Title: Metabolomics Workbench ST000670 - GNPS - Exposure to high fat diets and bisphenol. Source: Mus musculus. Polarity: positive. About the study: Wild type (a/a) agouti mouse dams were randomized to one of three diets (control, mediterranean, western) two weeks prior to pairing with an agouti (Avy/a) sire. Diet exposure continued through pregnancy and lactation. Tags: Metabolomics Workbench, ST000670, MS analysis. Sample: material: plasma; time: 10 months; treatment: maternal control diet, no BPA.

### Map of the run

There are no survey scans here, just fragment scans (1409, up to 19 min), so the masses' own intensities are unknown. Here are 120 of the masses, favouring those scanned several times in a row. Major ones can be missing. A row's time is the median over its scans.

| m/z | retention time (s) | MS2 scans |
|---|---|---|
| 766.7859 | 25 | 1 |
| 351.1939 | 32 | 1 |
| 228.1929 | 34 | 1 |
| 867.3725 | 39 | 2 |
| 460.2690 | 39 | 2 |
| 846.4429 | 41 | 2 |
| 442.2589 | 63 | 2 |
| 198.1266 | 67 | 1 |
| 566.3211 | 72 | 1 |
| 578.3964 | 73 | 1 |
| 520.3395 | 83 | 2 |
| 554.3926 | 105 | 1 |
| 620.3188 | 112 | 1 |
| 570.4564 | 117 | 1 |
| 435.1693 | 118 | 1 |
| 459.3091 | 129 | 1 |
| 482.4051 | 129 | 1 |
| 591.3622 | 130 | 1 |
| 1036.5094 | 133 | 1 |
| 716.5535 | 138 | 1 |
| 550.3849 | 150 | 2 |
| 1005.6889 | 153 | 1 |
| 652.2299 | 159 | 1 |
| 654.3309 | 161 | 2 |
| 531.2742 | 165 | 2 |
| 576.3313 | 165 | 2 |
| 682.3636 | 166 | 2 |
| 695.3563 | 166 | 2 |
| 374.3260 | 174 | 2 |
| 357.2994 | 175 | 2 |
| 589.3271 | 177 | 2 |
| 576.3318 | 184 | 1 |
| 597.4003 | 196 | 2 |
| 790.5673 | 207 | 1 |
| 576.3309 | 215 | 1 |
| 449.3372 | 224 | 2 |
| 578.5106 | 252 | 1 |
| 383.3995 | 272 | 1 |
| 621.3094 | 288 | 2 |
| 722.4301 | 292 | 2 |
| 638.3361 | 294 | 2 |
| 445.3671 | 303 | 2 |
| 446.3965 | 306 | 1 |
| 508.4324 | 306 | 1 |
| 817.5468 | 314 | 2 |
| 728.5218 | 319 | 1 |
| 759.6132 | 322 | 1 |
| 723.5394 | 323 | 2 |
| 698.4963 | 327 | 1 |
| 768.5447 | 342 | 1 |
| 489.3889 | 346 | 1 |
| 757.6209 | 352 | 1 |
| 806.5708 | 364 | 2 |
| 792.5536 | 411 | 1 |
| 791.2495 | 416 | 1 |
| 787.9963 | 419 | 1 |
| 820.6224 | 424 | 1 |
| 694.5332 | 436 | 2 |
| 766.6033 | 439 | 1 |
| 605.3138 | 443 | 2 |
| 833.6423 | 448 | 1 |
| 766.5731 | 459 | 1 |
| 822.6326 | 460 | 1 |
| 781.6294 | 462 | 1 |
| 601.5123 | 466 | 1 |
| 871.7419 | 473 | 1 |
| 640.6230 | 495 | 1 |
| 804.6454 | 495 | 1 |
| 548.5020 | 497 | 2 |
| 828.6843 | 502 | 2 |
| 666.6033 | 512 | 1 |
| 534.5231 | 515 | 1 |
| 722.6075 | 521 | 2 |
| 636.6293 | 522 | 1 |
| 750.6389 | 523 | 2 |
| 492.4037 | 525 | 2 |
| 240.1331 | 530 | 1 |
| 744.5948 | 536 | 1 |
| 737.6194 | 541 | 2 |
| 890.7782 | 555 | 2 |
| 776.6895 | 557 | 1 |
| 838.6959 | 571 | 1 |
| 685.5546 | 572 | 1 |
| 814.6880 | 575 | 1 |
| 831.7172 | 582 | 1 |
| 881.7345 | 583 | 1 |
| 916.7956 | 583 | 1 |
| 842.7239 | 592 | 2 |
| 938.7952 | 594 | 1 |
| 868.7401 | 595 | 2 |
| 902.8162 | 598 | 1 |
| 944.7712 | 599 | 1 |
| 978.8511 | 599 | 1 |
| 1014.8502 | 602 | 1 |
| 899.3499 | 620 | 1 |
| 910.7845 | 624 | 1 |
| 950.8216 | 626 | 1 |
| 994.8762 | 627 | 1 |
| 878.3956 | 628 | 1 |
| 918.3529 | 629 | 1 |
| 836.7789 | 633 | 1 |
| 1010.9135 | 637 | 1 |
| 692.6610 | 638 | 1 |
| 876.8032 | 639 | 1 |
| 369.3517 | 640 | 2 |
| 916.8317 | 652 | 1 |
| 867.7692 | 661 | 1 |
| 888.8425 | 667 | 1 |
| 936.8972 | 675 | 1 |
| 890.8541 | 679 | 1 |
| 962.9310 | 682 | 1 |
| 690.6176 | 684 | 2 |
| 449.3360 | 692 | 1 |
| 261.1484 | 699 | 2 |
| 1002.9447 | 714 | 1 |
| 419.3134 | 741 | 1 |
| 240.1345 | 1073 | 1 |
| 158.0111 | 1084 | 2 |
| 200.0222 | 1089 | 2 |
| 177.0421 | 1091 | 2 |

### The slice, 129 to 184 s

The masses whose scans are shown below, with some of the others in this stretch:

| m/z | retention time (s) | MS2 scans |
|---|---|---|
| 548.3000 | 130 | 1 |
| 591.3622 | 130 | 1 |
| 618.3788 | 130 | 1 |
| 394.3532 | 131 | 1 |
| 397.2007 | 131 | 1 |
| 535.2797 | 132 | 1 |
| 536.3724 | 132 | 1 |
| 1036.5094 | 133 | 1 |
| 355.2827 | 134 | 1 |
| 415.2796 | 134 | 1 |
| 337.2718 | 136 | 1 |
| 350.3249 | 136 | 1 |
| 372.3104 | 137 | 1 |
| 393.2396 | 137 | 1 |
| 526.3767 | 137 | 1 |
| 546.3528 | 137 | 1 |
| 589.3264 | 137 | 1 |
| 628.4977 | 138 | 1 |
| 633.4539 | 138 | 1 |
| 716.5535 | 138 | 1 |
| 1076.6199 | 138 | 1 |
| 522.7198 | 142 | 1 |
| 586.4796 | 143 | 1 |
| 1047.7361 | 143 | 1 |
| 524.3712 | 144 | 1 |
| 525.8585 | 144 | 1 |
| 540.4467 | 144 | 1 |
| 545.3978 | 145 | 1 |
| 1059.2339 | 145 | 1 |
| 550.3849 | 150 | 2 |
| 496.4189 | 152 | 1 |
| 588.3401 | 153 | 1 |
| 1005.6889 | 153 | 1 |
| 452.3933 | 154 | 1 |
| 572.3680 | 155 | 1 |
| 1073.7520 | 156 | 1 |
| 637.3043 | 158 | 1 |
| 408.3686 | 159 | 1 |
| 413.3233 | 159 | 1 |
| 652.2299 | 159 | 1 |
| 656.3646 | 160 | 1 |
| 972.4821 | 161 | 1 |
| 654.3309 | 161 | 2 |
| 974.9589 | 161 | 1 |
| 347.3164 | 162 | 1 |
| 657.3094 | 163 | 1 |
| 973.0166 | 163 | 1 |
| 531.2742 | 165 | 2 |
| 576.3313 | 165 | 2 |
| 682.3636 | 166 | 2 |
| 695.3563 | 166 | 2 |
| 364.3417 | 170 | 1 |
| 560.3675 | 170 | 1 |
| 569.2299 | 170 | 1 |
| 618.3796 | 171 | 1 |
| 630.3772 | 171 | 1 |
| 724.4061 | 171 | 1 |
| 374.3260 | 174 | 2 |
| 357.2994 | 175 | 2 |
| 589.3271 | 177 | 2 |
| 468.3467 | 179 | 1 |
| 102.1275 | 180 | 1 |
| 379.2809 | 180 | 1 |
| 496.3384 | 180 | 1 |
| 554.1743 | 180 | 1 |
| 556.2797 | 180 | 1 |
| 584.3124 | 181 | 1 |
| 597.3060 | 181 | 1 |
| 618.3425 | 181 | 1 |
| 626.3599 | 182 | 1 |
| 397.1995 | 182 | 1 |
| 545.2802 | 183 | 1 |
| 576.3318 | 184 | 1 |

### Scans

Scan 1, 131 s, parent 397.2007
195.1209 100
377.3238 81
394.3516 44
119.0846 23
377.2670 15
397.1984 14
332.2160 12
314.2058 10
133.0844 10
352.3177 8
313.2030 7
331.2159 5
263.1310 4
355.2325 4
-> Tentative composition C24H29O5+. The call may need more than this one scan.

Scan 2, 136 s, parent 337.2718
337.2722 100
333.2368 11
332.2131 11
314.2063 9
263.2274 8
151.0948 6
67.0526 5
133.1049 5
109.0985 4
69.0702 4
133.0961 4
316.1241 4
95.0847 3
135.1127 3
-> Tentative composition C21H37O3+. A better scan would help confirm this.

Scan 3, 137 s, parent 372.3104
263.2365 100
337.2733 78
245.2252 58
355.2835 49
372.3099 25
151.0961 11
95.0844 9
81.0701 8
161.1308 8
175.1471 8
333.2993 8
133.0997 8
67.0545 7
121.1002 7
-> The ion is C21H42NO4+. (p = 1.00). Class: Fatty Acyls.
Assigned peaks: 67.0545 C5H7+; 81.0701 C6H9+; 95.0844 C7H11+; 121.1002 C9H13+; 133.0997 C10H13+; 151.0961 C6H15O4+; 175.1471 C13H19+; 245.2252 C18H29+; 263.2365 C18H31O+; 333.2993 C19H41O4+ (C2HN lost); 337.2733 C21H37O3+ (H2O + NH3 lost); 355.2835 C21H39O4+ (NH3 lost); 372.3099 C21H42NO4+ precursor

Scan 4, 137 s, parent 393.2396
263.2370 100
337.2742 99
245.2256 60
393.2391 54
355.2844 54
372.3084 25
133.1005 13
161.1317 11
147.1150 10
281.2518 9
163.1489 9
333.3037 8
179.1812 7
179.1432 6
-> Likely the lipid MG 18:2 (C21H38O4, [M+K]+). This ion alone may not settle the call. (p = 0.84).
Assigned peaks: 133.1005 C10H13+; 161.1317 C12H17+; 179.1432 C12H19O+; 245.2256 C18H29+; 263.2370 C18H31O+; 337.2742 C21H37O3+ (HKO lost); 393.2391 C21H38KO4+ precursor

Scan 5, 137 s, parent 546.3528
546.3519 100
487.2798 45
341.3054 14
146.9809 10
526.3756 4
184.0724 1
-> Tentative: LPC 18:0 (C26H54NO7P, [M+Na]+). The spectrum gives chain length, not branching or attachment site. Compound class: lysophosphatidylcholine.
Assigned peaks: 146.9809 C2H5NaO4P+; 341.3054 C21H41O3+; 487.2798 C23H45NaO7P+ (C3H9N lost); 546.3519 C26H54NNaO7P+ precursor

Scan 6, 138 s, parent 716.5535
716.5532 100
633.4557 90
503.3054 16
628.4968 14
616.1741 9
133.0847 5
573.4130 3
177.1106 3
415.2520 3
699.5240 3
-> Tentative composition C36H78NO12+. A better scan would help confirm this.

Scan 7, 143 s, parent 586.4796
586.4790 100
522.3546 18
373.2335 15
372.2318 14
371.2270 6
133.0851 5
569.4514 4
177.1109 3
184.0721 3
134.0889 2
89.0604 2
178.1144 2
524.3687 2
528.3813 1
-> Precursor loses NH3 to 569.4514. Low-mass fragments fit 89.0604 C4H9O2+.

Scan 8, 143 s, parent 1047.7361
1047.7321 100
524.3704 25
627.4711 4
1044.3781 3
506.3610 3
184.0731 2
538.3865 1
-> The ion is C52H109N2O14P2+.

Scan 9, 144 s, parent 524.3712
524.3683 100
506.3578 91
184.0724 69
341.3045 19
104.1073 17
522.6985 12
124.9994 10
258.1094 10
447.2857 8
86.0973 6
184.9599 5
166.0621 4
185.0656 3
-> Lipid: LPC 18:0 (C26H54NO7P, [M+H]+).
Assigned peaks: 86.0973 C5H12N+; 104.1073 C5H14NO+; 124.9994 C2H6O4P+; 166.0621 C5H13NO3P+; 184.0724 C5H15NO4P+; 258.1094 C8H21NO6P+; 341.3045 C21H41O3+; 447.2857 C23H44O6P+; 506.3578 C26H53NO6P+ (H2O lost); 524.3683 C26H55NO7P+ precursor

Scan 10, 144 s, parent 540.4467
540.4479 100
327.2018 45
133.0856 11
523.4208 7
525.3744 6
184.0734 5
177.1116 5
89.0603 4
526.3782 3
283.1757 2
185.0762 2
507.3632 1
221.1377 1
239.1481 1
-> C28H62NO8+; most likely C28H58O8 as [M+NH4]+. No structure assigned. (p = 0.85).
Assigned peaks: 327.2018 C14H31O8+; 523.4208 C28H59O8+ (NH3 lost); 540.4479 C28H62NO8+ precursor
Possible structures for C28H58O8 [M+NH4]+ (probability): CCCCCCCCCCCCCCOCCOCCOCCOCCOCCOCCOCCO 0.26; CCCCCCCCCCCCC(C)OCCOCCOCCOCCOCCOCCOCCO (in silico) 0.06; other 0.68

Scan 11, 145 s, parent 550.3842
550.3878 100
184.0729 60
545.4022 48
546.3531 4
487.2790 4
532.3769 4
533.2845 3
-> Likely the lipid LPC 20:1 (C28H56NO7P, [M+H]+). (p = 0.80).
Assigned peaks: 184.0729 C5H15NO4P+; 532.3769 C28H55NO6P+ (H2O lost); 550.3878 C28H57NO7P+ precursor

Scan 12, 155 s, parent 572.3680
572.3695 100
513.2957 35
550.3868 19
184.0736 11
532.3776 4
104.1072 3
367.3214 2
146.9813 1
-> C28H56NNaO7P+; most likely C28H56NO7P as [M+Na]+. No structure assigned. (p = 0.97). Class: Glycerophospholipids.
Assigned peaks: 104.1072 C5H14NO+; 367.3214 C23H43O3+; 513.2957 C25H47NaO7P+ (C3H9N lost); 532.3776 C28H55NO6P+ (HNaO lost); 572.3695 C28H56NNaO7P+ precursor

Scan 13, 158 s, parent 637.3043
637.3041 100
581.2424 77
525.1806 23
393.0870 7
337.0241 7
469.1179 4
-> Tentative composition C33H51O8P2+. This ion alone may not settle the call. (p = 0.74).
Assigned peaks: 393.0870 C15H23O8P2+; 469.1179 C21H27O8P2+; 525.1806 C25H35O8P2+; 581.2424 C29H43O8P2+ (C4H8 lost); 637.3041 C33H51O8P2+ precursor

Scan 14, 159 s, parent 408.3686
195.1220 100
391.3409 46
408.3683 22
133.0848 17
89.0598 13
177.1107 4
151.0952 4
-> [M+NH4]+ of C22H46O5; a weak lead is 2-[2-[2-(2-tetradecoxyethoxy)ethoxy]ethoxy]ethanol, CCCCCCCCCCCCCCOCCOCCOCCOCCO or something close to it. (p = 0.51). Class: Organooxygen compounds.
Assigned peaks: 195.1220 C8H19O5+; 391.3409 C22H47O5+ (NH3 lost); 408.3683 C22H50NO5+ precursor

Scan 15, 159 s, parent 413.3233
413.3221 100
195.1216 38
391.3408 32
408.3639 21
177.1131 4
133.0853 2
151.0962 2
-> Appears at about the same time as scan 14, and the two masses fit one molecule, C22H46O5, as [M+NH4]+ there and [M+Na]+ here. So this ion is probably C22H46NaO5+.

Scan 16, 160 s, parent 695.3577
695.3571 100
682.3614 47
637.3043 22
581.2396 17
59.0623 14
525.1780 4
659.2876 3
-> Tentative composition C35H57N2O8P2+. This ion alone may not settle the call.

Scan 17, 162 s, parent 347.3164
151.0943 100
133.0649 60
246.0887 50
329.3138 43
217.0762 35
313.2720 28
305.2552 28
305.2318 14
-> Tentative composition C20H43O4+.

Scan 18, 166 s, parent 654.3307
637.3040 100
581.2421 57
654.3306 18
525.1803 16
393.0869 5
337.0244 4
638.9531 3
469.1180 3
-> Tentatively CC(C)(C)c1ccc(OP2(=O)OCC3(CO2)COP(=O)(Oc2ccc(C(C)(C)C)cc2C(C)(C)C)OC3)c(C(C)(C)C)c1 (C33H50O8P2, [M+NH4]+). (p = 0.63).
Assigned peaks: 393.0869 C15H23O8P2+; 525.1803 C25H35O8P2+; 581.2421 C29H43O8P2+ (C4H11N lost); 637.3040 C33H51O8P2+ (NH3 lost); 654.3306 C33H54NO8P2+ precursor
Possible structures for C33H50O8P2 [M+NH4]+ (probability): CC(C)(C)c1ccc(OP2(=O)OCC3(CO2)COP(=O)(Oc2ccc(C(C)(C)C)cc2C(C)(C)C)OC3)c(C(C)(C)C)c1 0.63; other 0.37

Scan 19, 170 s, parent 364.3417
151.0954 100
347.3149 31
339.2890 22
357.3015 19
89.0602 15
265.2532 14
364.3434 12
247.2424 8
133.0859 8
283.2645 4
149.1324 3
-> C20H46NO4+; most likely C20H42O4 as [M+NH4]+. No structure assigned. (p = 0.84).
Assigned peaks: 151.0954 C6H15O4+; 247.2424 C18H31+; 265.2532 C18H33O+; 283.2645 C18H35O2+; 347.3149 C20H43O4+ (NH3 lost); 364.3434 C20H46NO4+ precursor
Possible structures for C20H42O4 [M+NH4]+ (probability): 2-[2-(2-tetradecoxyethoxy)ethoxy]ethanol, CCCCCCCCCCCCCCOCCOCCOCCO 0.50; other 0.50

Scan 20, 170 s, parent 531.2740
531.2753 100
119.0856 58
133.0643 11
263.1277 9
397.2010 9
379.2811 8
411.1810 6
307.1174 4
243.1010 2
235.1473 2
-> Tentative composition C33H39O6+. This ion alone may not settle the call. (p = 0.74).
Assigned peaks: 119.0856 C9H11+; 133.0643 C9H9O+; 263.1277 C15H19O4+; 307.1174 C16H19O6+; 397.2010 C24H29O5+; 411.1810 C24H27O6+; 531.2753 C33H39O6+ precursor

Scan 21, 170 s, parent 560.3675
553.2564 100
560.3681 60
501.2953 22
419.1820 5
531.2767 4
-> Tentative composition C27H56NNaO7P+. Much of the strong signal is not assigned to this ion.

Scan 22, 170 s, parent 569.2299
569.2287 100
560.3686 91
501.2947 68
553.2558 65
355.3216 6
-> Tentative composition C33H38KO6+. This ion alone may not settle the call. Much of the strong signal is not assigned to this ion.

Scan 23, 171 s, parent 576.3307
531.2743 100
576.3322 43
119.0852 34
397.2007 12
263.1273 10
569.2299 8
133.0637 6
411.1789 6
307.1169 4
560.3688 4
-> Ranked ion formulas (unconfirmed): C28H51NO9P+, score 0.29; C35H46NO6+, score 0.11. Precursor loses C2H7N to 531.2743. Low-mass fragments fit 119.0852 C9H11+.

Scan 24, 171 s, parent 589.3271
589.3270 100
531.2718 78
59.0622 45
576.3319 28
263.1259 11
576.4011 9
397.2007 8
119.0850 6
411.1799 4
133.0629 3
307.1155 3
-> Tentative composition C35H45N2O6+. This ion alone may not settle the call. (p = 0.70).
Assigned peaks: 119.0850 C9H11+; 263.1259 C15H19O4+; 397.2007 C24H29O5+; 411.1799 C24H27O6+; 531.2718 C33H39O6+ (C2H6N2 lost); 589.3270 C35H45N2O6+ precursor

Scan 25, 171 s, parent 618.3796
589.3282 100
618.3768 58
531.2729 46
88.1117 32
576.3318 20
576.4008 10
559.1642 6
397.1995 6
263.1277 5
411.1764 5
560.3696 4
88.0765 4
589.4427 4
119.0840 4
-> Precursor loses C3H6 to 576.3318. Low-mass fragments fit 88.1117 C5H14N+.

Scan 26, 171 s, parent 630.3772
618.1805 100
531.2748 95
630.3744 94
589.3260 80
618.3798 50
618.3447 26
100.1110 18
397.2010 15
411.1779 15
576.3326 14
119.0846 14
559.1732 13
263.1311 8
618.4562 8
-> Low-mass fragments fit 119.0846 C9H11+, 100.1110 C6H14N+.

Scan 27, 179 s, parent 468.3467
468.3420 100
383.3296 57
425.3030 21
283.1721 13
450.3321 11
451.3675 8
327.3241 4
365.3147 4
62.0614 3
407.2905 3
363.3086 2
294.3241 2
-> Tentative composition C23H51NO6P+. A better scan would help confirm this.

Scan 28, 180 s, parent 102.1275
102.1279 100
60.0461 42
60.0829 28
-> Tentative composition C6H16N+.

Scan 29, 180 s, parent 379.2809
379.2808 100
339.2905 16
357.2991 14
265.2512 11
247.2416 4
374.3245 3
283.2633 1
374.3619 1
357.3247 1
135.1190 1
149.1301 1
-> Tentative composition C21H40NaO4+. (p = 0.54).
Assigned peaks: 247.2416 C18H31+; 283.2633 C18H35O2+ (C3H5NaO2 lost); 339.2905 C21H39O3+ (HNaO lost); 379.2808 C21H40NaO4+ precursor

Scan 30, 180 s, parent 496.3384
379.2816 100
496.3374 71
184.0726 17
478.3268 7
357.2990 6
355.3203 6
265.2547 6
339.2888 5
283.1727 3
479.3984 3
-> The ion is C24H51NO7P+. (p = 0.95). Class: Glycerophospholipids.
Assigned peaks: 184.0726 C5H15NO4P+; 339.2888 C21H39O3+; 355.3203 C22H43O3+; 357.2990 C21H41O4+; 379.2816 C23H39O4+; 478.3268 C24H49NO6P+ (H2O lost); 496.3374 C24H51NO7P+ precursor

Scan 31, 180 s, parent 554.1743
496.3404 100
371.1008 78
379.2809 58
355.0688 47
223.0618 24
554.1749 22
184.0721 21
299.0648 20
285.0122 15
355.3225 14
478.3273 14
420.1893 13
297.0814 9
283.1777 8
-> Likely siloxane background ion. (p = 0.70)

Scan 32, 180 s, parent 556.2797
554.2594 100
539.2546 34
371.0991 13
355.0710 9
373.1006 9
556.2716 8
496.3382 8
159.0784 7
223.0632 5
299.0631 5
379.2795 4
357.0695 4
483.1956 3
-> Ranked ion formulas (unconfirmed): C24H46NO11S+, score 0.19.

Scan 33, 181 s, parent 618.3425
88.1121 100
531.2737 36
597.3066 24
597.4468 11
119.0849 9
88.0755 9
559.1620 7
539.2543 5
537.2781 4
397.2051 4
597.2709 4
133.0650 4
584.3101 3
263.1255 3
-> Low-mass fragments fit 119.0849 C9H11+, 88.1121 C5H14N+, 88.0755 C4H10NO+.

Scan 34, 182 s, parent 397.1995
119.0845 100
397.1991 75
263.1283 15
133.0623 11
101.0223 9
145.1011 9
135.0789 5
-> The ion is C24H29O5+. (p = 0.94).
Assigned peaks: 101.0223 C4H5O3+; 119.0845 C9H11+; 145.1011 C11H13+; 263.1283 C15H19O4+; 397.1991 C24H29O5+ precursor
Possible structures for C24H30O6 [M+H-H2O]+ (probability): Dimethyldibenzylidene sorbitol, Cc1ccc(C2OC3COC(c4ccc(C)c(C)c4)OC3C(C(O)CO)O2)cc1C 0.21; Cc1ccc(C)c(C2OC3COC(c4cc(C)ccc4C)OC3C(C(O)CO)O2)c1 0.04; other 0.75

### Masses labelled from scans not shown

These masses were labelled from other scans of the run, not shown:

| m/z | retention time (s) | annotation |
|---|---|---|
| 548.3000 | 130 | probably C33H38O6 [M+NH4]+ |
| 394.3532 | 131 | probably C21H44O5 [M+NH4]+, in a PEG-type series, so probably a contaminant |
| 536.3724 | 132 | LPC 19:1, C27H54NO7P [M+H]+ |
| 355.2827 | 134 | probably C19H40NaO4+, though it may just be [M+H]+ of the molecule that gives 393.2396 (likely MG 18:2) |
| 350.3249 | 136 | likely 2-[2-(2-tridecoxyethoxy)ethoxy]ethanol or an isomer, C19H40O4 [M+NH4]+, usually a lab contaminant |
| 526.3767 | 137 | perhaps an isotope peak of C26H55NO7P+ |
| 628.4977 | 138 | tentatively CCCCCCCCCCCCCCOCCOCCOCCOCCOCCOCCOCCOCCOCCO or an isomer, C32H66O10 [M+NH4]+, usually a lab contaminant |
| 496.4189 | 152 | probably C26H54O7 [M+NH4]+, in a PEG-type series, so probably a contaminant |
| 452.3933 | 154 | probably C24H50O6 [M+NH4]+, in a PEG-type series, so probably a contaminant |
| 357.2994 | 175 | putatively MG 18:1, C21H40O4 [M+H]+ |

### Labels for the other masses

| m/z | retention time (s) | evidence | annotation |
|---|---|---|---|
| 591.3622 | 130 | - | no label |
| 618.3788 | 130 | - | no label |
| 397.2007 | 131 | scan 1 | tentatively C24H29O5+ |
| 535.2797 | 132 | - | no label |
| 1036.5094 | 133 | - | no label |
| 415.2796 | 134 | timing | probably [M+K]+ of the molecule that gives 394.3532 (C21H44O5), in a PEG-type series, so probably a contaminant |
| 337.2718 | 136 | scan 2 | tentatively C21H37O3+ |
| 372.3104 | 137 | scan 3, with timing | probably [M+NH4]+ of the molecule that gives 393.2396 (likely MG 18:2) |
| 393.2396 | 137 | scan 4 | likely MG 18:2, C21H38O4 [M+K]+ |
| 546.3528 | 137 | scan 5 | tentatively LPC 18:0 or an isomer, C26H54NO7P [M+Na]+ |
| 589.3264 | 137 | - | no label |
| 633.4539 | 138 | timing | probably [M+Na]+ of the molecule that gives 628.4977 (tentatively CCCCCCCCCCCCCCOCCOCCOCCOCCOCCOCCOCCOCCOCCO or an isomer), usually a lab contaminant |
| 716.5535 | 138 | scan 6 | tentatively C36H78NO12+ |
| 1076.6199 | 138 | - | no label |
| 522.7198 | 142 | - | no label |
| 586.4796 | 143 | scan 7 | no label |
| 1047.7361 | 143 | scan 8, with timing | probably [2M+H]+ of the molecule that gives 524.3712 (LPC 18:0) |
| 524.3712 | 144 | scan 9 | LPC 18:0, C26H54NO7P [M+H]+ |
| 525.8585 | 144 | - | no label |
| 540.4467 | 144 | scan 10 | probably C28H58O8 [M+NH4]+, in a PEG-type series, so probably a contaminant |
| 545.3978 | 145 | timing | probably [M+Na]+ of the molecule that gives 540.4467 (C28H58O8), in a PEG-type series, so probably a contaminant |
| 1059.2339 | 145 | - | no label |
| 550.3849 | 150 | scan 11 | likely LPC 20:1, C28H56NO7P [M+H]+ |
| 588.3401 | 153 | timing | probably [M+K]+ of the molecule that gives 550.3849 (likely LPC 20:1) |
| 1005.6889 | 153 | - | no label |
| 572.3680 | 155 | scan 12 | probably C28H56NO7P [M+Na]+ |
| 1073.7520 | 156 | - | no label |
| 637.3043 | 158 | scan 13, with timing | probably [M+H]+ of the molecule that gives 654.3309 (C33H50O8P2), usually a lab contaminant |
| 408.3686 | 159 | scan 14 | tentatively 2-[2-[2-(2-tetradecoxyethoxy)ethoxy]ethoxy]ethanol or an isomer, C22H46O5 [M+NH4]+, usually a lab contaminant |
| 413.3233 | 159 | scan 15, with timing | probably [M+Na]+ of the molecule that gives 408.3686 (C22H46O5), usually a lab contaminant |
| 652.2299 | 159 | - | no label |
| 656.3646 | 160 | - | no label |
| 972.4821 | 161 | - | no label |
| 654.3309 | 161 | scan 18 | tentatively CC(C)(C)c1ccc(OP2(=O)OCC3(CO2)COP(=O)(Oc2ccc(C(C)(C)C)cc2C(C)(C)C)OC3)c(C(C)(C)C)c1, C33H50O8P2 [M+NH4]+, usually a lab contaminant |
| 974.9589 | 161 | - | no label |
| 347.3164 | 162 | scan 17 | tentatively C20H43O4+ |
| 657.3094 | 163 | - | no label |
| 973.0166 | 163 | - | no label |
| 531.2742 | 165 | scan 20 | tentatively C33H39O6+ |
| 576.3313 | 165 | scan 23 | no label |
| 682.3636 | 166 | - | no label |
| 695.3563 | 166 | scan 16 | tentatively C35H57N2O8P2+ |
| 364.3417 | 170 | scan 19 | probably C20H42O4 [M+NH4]+, in a PEG-type series, so probably a contaminant |
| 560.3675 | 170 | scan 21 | tentatively C27H56NNaO7P+ (the spectrum may be mixed) |
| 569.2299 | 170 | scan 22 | tentatively C33H38KO6+ (the spectrum may be mixed) |
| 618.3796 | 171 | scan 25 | no label |
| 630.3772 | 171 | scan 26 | no label |
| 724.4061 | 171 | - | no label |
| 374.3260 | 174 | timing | probably [M+NH4]+ of the molecule that gives 357.2994 (putatively MG 18:1) |
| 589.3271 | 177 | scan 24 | tentatively C35H45N2O6+ |
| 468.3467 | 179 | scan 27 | tentatively C23H51NO6P+ |
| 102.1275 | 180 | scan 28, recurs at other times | tentatively C6H16N+ (perhaps background, or a peak's tail) |
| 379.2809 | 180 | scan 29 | tentatively C21H40NaO4+ |
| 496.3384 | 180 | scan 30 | C24H51NO7P+ |
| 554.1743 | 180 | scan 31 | probably a siloxane background ion |
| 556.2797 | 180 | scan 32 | no label |
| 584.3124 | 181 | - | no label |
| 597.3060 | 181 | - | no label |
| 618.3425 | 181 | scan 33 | no label |
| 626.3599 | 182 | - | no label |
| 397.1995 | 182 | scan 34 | C24H29O5+ |
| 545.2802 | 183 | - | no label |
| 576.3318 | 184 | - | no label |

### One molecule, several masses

- At 131 s, 2 masses probably come from one molecule, C21H44O5, in a PEG-type series, so probably a contaminant: 394.3532 [M+NH4]+ and 415.2796 [M+K]+.
- At 137 s, 2 masses probably come from one molecule, likely MG 18:2 (C21H38O4): 393.2396 [M+K]+ and 372.3104 [M+NH4]+.
- At 138 s, 2 masses probably come from one molecule, tentatively CCCCCCCCCCCCCCOCCOCCOCCOCCOCCOCCOCCOCCOCCO or an isomer (C32H66O10), usually a lab contaminant: 628.4977 [M+NH4]+ and 633.4539 [M+Na]+.
- At 144 s, 2 masses probably come from one molecule, LPC 18:0 (C26H54NO7P): 524.3712 [M+H]+ and 1047.7361 [2M+H]+.
- At 144 s, 2 masses probably come from one molecule, C28H58O8, in a PEG-type series, so probably a contaminant: 540.4467 [M+NH4]+ and 545.3978 [M+Na]+.
- At 150 s, 2 masses probably come from one molecule, likely LPC 20:1 (C28H56NO7P): 550.3849 [M+H]+ and 588.3401 [M+K]+.
- At 159 s, 2 masses probably come from one molecule, tentatively 2-[2-[2-(2-tetradecoxyethoxy)ethoxy]ethoxy]ethanol or an isomer (C22H46O5), usually a lab contaminant: 408.3686 [M+NH4]+ and 413.3233 [M+Na]+.
- At 161 s, 2 masses probably come from one molecule, tentatively CC(C)(C)c1ccc(OP2(=O)OCC3(CO2)COP(=O)(Oc2ccc(C(C)(C)C)cc2C(C)(C)C)OC3)c(C(C)(C)C)c1 (C33H50O8P2), usually a lab contaminant: 654.3309 [M+NH4]+ and 637.3043 [M+H]+.
- At 175 s, 2 masses probably come from one molecule, putatively MG 18:1 (C21H40O4): 357.2994 [M+H]+ and 374.3260 [M+NH4]+.